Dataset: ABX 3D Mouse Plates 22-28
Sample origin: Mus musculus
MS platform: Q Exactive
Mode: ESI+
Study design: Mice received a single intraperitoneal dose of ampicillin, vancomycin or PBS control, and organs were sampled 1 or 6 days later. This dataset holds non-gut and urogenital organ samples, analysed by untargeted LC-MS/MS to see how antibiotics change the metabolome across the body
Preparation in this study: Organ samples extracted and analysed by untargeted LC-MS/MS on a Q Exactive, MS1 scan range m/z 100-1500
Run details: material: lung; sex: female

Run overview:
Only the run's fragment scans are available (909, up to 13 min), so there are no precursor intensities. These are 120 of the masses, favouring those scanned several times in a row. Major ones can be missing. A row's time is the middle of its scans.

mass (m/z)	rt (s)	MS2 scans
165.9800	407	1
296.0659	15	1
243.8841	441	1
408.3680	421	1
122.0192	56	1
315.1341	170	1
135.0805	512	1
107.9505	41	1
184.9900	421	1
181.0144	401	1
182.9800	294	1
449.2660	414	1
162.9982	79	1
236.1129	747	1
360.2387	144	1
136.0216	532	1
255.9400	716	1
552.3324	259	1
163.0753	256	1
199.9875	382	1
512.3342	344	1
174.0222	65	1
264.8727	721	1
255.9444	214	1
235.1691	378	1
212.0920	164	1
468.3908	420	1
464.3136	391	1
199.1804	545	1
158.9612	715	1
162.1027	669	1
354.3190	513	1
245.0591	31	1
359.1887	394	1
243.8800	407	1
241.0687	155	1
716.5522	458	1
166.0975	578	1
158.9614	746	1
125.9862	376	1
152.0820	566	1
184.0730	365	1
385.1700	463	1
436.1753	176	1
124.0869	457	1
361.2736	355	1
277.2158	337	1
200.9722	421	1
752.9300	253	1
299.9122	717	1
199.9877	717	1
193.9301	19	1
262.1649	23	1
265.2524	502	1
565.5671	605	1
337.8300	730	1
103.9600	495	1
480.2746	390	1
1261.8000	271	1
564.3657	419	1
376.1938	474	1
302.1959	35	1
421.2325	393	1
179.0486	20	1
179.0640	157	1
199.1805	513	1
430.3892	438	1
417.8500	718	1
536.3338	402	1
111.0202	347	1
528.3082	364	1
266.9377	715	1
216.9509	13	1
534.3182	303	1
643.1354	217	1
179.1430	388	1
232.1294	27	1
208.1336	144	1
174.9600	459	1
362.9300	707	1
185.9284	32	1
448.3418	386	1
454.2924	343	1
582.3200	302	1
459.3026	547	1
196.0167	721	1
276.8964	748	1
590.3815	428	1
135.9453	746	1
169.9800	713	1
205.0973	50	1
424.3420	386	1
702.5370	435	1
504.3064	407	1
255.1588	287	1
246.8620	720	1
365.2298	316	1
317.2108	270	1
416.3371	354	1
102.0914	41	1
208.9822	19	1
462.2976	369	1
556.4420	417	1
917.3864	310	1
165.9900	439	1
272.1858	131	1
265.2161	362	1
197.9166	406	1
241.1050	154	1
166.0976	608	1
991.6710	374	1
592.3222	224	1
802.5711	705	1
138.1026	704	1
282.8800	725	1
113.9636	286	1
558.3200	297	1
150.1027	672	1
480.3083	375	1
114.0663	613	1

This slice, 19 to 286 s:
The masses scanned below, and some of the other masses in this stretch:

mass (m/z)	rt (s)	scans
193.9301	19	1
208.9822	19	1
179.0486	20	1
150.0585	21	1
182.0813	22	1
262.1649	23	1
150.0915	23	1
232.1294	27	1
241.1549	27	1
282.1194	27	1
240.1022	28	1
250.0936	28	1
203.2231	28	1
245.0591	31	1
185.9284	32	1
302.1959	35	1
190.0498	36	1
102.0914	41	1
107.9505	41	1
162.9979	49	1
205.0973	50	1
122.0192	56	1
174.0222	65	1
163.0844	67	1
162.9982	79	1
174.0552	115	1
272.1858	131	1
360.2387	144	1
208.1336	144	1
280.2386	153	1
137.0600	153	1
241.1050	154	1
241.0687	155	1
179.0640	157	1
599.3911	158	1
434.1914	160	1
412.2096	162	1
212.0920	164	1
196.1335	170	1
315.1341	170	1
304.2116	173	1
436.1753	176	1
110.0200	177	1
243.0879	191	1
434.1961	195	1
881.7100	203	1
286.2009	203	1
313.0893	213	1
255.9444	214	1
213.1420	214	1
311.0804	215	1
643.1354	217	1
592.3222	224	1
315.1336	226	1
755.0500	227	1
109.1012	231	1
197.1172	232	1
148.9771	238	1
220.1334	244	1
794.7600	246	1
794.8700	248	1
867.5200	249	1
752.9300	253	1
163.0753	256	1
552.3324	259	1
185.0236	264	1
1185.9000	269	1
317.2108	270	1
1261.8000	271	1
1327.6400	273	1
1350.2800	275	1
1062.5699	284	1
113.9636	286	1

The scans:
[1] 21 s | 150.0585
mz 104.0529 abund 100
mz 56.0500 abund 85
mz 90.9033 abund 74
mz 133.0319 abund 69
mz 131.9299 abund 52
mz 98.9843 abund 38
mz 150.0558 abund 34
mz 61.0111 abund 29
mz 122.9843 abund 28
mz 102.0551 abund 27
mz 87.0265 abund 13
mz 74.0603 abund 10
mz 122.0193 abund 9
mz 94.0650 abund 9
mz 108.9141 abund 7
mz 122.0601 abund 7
Precursor loses NH3 to 133.0319, CH2O2 to 104.0529, CH4S to 102.0551. Likely Methionine, CSCCC(N)C(=O)O (C5H11NO2S, [M+H]+).
Chance of each structure for C5H11NO2S [M+H]+: Methionine, CSCCC(N)C(=O)O 83%; none of these 17%

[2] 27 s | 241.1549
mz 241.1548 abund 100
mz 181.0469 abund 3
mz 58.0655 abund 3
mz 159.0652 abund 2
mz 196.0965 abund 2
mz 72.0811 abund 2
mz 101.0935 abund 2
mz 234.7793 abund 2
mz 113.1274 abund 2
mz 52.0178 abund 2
Precursor loses C2H7N to 196.0965. Ion formula probably C12H21N2O3+. This scan alone may not settle the call.

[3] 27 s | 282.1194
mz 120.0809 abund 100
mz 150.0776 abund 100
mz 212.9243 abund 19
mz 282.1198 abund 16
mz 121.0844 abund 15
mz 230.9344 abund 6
Ion formula C11H16N5O4+; adduct and structure open.

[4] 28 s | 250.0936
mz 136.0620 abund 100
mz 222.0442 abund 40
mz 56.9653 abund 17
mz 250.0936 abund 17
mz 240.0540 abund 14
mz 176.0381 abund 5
Ion formula C10H12N5O3+; adduct and structure open. This ion alone may not settle the call.

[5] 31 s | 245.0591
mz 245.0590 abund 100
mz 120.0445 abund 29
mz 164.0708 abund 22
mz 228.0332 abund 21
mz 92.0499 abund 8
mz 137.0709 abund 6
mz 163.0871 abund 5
Likely formula C9H12N2O4S ([M+H]+, ion C9H13N2O4S+).

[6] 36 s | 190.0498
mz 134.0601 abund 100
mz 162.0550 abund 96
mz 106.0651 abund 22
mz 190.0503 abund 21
Ion formula C10H8NO3+; adduct and structure open.

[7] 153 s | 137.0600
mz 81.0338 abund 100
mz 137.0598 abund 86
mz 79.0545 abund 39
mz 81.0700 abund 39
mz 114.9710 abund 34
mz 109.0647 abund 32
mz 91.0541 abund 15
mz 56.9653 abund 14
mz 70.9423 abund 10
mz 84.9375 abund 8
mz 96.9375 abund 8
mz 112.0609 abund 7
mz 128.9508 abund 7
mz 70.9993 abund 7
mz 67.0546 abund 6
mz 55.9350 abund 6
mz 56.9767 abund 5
Ion formula C8H9O2+; adduct and structure open.
Chance of each structure: alpha-Methyl-2-furanacrolein, CC(C=O)=Cc1ccco1 as [M+H]+ 12%; Furfuryl propionate, CCC(=O)OCc1ccco1 as [M+H-H2O]+ 4%; 3-(3-Furanyl)-2-methyl-2-propenal, CC(C=O)=Cc1ccoc1 as [M+H]+ 3%; none of these 81%

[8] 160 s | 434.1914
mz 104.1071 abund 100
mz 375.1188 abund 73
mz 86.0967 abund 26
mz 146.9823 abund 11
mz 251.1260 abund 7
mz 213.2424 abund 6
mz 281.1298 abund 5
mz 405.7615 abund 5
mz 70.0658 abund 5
Precursor loses C3H9N to 375.1188. Assigned ions: 375.1188 C14H25NaO8P+, 104.1071 C5H14NO+, 86.0967 C5H12N+. A weak lead: LPC 9:1;O, C17H34NO8P, [M+Na]+.

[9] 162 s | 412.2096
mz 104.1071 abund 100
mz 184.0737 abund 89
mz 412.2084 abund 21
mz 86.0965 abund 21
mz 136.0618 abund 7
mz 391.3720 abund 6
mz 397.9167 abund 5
Elutes with scan 8, and the two masses fit one molecule, C17H34NO8P, as [M+Na]+ there and [M+H]+ here. That would make the ion C17H35NO8P+.

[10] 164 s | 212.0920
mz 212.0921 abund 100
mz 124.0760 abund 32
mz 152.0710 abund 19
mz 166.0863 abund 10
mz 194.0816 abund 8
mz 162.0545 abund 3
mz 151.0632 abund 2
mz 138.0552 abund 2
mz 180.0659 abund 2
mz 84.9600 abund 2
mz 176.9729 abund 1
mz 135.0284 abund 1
Peaks explained: 194.0816 C10H12NO3+, 166.0863 C9H12NO2+, 152.0710 C8H10NO2+, 124.0760 C7H10NO+. Likely formula C10H13NO4 ([M+H]+, ion C10H14NO4+).

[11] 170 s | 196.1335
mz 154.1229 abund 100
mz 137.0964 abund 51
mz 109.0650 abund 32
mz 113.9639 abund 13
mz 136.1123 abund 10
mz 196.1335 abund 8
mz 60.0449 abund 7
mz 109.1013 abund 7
Ion formula C11H18NO2+; adduct and structure open.

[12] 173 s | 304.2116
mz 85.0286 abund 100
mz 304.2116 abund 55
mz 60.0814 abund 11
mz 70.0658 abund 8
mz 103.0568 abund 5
Assigned product ions: 85.0286 C4H5O2+, 60.0814 C3H10N+. Likely formula C15H29NO5 ([M+H]+, ion C15H30NO5+).

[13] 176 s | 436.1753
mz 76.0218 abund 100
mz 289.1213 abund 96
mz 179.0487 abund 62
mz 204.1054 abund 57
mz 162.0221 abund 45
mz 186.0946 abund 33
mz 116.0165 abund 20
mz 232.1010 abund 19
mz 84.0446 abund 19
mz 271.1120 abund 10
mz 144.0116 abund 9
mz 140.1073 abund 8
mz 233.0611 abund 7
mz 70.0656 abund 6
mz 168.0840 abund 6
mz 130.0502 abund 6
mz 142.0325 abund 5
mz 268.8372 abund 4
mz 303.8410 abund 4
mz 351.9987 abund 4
Likely formula C17H29N3O8S ([M+H]+, ion C17H30N3O8S+).

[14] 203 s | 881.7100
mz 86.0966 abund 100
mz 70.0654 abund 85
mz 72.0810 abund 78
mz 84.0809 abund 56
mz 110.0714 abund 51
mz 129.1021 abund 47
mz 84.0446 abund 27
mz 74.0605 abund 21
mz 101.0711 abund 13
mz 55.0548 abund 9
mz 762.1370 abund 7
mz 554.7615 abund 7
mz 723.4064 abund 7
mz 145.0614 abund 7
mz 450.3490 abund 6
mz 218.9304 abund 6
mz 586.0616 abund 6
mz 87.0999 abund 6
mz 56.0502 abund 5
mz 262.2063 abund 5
Fragments with one fitting formula: 110.0714 C5H8N3+, 86.0966 C5H12N+, 84.0809 C5H10N+, 72.0810 C4H10N+, 70.0654 C4H8N+. Commonly read as 110.0714 (histidine immonium), 86.0966 (leucine or isoleucine immonium), 84.0809 (lysine or pipecolate immonium), though other structures fit. No formula scored well. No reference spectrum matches.

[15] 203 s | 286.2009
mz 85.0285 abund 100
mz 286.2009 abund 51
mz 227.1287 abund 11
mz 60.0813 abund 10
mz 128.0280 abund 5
Level 3: CAR 8:1 | C15H27NO4 | [M+H]+.

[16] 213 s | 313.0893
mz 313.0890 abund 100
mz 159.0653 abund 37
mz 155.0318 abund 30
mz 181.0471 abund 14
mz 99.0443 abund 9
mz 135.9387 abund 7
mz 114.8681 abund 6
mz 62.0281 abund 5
Peaks explained: 181.0471 C7H10NaO4+, 159.0653 C7H11O4+, 155.0318 C5H8NaO4+. Likely formula C12H18O8 ([M+Na]+, ion C12H18NaO8+).
Chance of each structure for C12H18O8 [M+Na]+: COC(=O)CCC(=O)OCCOC(=O)CCC(=O)OC 17%; 2-(2-acetyloxypropanoyloxy)ethyl 2-acetyloxypropanoate, CC(=O)OC(C)C(=O)OCCOC(=O)C(C)OC(C)=O 11%; 2,3-diacetyloxypropyl 2-acetyloxypropanoate, CC(=O)OCC(COC(=O)C(C)OC(C)=O)OC(C)=O 10%; 2-(3-acetyloxypropanoyloxy)ethyl 3-acetyloxypropanoate, CC(=O)OCCC(=O)OCCOC(=O)CCOC(C)=O 9%; none of these 53%

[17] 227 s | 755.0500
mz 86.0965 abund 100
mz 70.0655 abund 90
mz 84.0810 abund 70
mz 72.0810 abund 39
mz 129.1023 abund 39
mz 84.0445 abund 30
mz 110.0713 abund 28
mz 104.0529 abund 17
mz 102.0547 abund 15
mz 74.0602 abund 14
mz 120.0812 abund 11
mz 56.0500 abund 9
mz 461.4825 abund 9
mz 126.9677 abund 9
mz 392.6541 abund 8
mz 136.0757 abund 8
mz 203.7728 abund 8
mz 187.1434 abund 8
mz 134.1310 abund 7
Fragments with one fitting formula: 129.1023 C6H13N2O+, 86.0965 C5H12N+, 84.0810 C5H10N+, 72.0810 C4H10N+, 70.0655 C4H8N+. Commonly read as 86.0965 (leucine or isoleucine immonium), 84.0810 (lysine or pipecolate immonium), 70.0655 (proline immonium), though other structures fit. No formula scored well. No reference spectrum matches.

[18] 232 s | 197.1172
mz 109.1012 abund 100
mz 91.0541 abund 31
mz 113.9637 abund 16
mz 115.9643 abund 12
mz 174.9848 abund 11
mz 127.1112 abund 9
Assigned ions: 127.1112 C8H15O+, 109.1012 C8H13+, 91.0541 C7H7+. Ion formula C11H17O3+; adduct and structure open.

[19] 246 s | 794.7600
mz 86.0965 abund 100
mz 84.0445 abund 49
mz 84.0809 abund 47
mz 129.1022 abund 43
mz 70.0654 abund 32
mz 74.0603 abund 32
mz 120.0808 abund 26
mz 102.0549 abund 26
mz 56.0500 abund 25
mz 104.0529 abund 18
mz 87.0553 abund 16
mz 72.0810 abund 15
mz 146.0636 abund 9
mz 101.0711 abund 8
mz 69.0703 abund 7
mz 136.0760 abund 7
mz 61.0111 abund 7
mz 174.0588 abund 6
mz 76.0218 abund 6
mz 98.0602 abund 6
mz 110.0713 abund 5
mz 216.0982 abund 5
Fragments with one fitting formula: 129.1022 C6H13N2O+, 86.0965 C5H12N+, 84.0809 C5H10N+, 84.0445 C4H6NO+, 70.0654 C4H8N+. Commonly read as 86.0965 (leucine or isoleucine immonium), 84.0809 (lysine or pipecolate immonium), 84.0445 (glutamate or glutamine fragment), though other structures fit. No formula scored well. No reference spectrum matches.

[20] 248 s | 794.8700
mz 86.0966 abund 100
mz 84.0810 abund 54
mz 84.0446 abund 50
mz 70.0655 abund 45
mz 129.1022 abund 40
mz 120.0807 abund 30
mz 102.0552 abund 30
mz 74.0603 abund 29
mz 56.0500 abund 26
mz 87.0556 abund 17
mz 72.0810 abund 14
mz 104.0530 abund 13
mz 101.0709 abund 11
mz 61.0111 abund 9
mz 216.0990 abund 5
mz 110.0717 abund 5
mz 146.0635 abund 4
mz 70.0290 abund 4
Fragments with one fitting formula: 129.1022 C6H13N2O+, 86.0966 C5H12N+, 84.0810 C5H10N+, 84.0446 C4H6NO+, 70.0655 C4H8N+. Commonly read as 86.0966 (leucine or isoleucine immonium), 84.0810 (lysine or pipecolate immonium), 84.0446 (glutamate or glutamine fragment), though other structures fit. No formula scored well. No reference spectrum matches.

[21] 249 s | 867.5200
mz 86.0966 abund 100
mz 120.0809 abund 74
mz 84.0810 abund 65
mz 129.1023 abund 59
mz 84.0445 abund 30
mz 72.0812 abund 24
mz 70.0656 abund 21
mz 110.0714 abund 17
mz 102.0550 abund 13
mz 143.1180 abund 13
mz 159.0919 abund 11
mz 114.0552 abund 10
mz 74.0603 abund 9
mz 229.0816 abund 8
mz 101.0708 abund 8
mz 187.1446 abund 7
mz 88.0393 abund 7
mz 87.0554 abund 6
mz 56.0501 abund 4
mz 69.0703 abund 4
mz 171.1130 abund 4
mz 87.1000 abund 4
Fragments with one fitting formula: 129.1023 C6H13N2O+, 120.0809 C8H10N+, 86.0966 C5H12N+, 84.0810 C5H10N+, 84.0445 C4H6NO+. Commonly read as 120.0809 (phenylalanine immonium), 86.0966 (leucine or isoleucine immonium), 84.0810 (lysine or pipecolate immonium), though other structures fit. No formula scored well. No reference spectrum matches.

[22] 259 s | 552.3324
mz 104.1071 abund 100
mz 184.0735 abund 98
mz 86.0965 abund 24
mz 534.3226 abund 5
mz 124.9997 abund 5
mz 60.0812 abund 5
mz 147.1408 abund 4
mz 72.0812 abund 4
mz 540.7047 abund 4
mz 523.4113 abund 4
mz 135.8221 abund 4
Assigned product ions: 184.0735 C5H15NO4P+, 104.1071 C5H14NO+. A weak lead: LPC 18:2;O2, C26H50NO9P, [M+H]+.

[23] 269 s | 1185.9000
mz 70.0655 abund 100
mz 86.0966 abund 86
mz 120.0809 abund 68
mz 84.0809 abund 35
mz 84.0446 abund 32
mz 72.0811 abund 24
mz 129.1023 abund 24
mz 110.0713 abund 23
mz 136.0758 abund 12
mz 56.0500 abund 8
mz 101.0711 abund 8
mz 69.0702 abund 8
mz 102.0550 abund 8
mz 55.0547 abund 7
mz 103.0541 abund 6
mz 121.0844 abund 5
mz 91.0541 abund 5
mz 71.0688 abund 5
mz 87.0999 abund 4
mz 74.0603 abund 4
Fragments with one fitting formula: 120.0809 C8H10N+, 86.0966 C5H12N+, 84.0809 C5H10N+, 84.0446 C4H6NO+, 70.0655 C4H8N+. Commonly read as 120.0809 (phenylalanine immonium), 86.0966 (leucine or isoleucine immonium), 84.0809 (lysine or pipecolate immonium), though other structures fit. No formula scored well. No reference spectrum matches.

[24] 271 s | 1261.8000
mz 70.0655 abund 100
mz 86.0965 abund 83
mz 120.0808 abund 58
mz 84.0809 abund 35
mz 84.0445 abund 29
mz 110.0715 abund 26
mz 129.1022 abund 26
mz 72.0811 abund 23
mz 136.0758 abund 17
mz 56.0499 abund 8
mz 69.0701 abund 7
Fragments with one fitting formula: 120.0808 C8H10N+, 86.0965 C5H12N+, 84.0809 C5H10N+, 84.0445 C4H6NO+, 70.0655 C4H8N+. Commonly read as 120.0808 (phenylalanine immonium), 86.0965 (leucine or isoleucine immonium), 84.0809 (lysine or pipecolate immonium), though other structures fit. No formula scored well. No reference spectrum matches.

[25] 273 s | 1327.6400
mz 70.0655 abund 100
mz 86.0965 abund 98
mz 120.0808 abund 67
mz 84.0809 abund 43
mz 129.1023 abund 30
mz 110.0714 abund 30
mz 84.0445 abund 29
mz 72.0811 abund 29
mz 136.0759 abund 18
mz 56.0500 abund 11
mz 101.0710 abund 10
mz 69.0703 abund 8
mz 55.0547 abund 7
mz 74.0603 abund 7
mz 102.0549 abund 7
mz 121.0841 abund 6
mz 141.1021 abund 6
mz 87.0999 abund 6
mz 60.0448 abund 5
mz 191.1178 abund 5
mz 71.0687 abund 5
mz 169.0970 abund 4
Fragments with one fitting formula: 129.1023 C6H13N2O+, 120.0808 C8H10N+, 86.0965 C5H12N+, 84.0809 C5H10N+, 70.0655 C4H8N+. Commonly read as 120.0808 (phenylalanine immonium), 86.0965 (leucine or isoleucine immonium), 84.0809 (lysine or pipecolate immonium), though other structures fit. No formula scored well. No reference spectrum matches.

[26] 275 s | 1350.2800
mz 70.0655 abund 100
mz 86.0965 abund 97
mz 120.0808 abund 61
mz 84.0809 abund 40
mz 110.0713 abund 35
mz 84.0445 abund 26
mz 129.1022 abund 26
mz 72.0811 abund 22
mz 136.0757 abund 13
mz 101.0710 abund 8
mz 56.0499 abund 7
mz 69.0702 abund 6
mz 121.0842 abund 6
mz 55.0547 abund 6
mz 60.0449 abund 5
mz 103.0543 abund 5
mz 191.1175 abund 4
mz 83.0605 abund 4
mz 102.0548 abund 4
Fragments with one fitting formula: 120.0808 C8H10N+, 110.0713 C5H8N3+, 86.0965 C5H12N+, 84.0809 C5H10N+, 70.0655 C4H8N+. Commonly read as 120.0808 (phenylalanine immonium), 110.0713 (histidine immonium), 86.0965 (leucine or isoleucine immonium), though other structures fit. No formula scored well. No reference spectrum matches.

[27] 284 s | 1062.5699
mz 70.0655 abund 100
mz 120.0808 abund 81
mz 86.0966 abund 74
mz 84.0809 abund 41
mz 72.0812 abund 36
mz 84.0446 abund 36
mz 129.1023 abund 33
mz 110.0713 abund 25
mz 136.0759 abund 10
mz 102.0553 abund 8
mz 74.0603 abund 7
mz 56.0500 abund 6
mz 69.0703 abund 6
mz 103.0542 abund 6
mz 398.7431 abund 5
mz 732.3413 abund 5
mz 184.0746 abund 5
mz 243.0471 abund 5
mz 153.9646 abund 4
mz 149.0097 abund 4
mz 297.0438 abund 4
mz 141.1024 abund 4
Fragments with one fitting formula: 120.0808 C8H10N+, 86.0966 C5H12N+, 84.0809 C5H10N+, 72.0812 C4H10N+, 70.0655 C4H8N+. Commonly read as 120.0808 (phenylalanine immonium), 84.0809 (lysine or pipecolate immonium), 70.0655 (proline immonium), though other structures fit. No formula scored well. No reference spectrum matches.

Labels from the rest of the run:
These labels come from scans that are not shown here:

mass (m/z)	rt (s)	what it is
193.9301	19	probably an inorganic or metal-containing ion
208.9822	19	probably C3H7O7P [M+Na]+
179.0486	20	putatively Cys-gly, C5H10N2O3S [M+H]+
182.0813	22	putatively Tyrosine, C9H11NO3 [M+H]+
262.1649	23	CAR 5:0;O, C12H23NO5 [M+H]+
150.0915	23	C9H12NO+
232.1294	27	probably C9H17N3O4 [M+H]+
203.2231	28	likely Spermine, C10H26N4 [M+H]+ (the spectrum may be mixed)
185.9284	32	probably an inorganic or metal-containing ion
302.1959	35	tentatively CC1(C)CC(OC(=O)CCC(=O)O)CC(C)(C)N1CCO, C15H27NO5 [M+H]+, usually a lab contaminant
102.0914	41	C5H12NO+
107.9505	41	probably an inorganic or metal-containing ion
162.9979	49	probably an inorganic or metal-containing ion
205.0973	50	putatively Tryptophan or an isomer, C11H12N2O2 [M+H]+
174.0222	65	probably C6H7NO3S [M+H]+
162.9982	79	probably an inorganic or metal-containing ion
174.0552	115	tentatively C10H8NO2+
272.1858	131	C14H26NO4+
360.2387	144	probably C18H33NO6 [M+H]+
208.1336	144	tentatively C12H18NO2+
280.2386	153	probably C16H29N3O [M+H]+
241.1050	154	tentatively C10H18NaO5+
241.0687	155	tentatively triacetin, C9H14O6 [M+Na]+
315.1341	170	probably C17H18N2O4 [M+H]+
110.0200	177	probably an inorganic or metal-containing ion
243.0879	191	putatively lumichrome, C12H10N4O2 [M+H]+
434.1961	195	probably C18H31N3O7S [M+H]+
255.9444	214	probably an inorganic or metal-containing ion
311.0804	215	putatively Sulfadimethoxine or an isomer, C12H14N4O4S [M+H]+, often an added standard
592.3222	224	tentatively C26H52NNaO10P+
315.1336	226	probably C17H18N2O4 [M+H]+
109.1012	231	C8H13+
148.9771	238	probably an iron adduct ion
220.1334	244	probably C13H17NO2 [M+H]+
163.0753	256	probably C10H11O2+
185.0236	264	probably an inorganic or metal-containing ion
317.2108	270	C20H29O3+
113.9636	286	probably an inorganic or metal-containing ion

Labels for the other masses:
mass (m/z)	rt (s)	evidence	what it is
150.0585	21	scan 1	likely Methionine, C5H11NO2S [M+H]+
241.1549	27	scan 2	tentatively C12H21N2O3+
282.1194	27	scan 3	C11H16N5O4+
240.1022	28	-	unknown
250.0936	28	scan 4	probably C10H12N5O3+
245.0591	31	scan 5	probably C9H12N2O4S [M+H]+
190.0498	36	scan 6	C10H8NO3+
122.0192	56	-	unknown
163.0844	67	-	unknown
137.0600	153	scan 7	C8H9O2+
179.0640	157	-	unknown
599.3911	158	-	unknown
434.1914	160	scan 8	tentatively LPC 9:1;O, C17H34NO8P [M+Na]+
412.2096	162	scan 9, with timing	probably [M+H]+ of the molecule that gives 434.1914 (tentatively LPC 9:1;O)
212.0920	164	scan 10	probably C10H13NO4 [M+H]+
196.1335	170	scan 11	C11H18NO2+
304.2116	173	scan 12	probably C15H29NO5 [M+H]+
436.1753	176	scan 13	probably C17H29N3O8S [M+H]+
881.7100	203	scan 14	unknown
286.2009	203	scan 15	CAR 8:1, C15H27NO4 [M+H]+
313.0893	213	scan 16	probably C12H18O8 [M+Na]+
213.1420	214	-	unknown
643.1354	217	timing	probably [2M+Na]+ of the molecule that gives 311.0804 (putatively Sulfadimethoxine or an isomer), often an added standard
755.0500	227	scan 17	unknown
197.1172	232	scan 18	C11H17O3+
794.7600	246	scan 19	unknown
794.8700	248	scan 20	unknown
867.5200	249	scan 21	unknown
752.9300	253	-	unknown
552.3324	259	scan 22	tentatively LPC 18:2;O2, C26H50NO9P [M+H]+
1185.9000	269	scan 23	unknown
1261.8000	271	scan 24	unknown
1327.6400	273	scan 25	unknown
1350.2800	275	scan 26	unknown
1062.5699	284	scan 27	unknown

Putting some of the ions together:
- At 160 s, 2 masses probably come from one molecule, tentatively LPC 9:1;O (C17H34NO8P): 434.1914 [M+Na]+ and 412.2096 [M+H]+.
- At 215 s, 2 masses probably come from one molecule, putatively Sulfadimethoxine or an isomer (C12H14N4O4S), often an added standard: 311.0804 [M+H]+ and 643.1354 [2M+Na]+.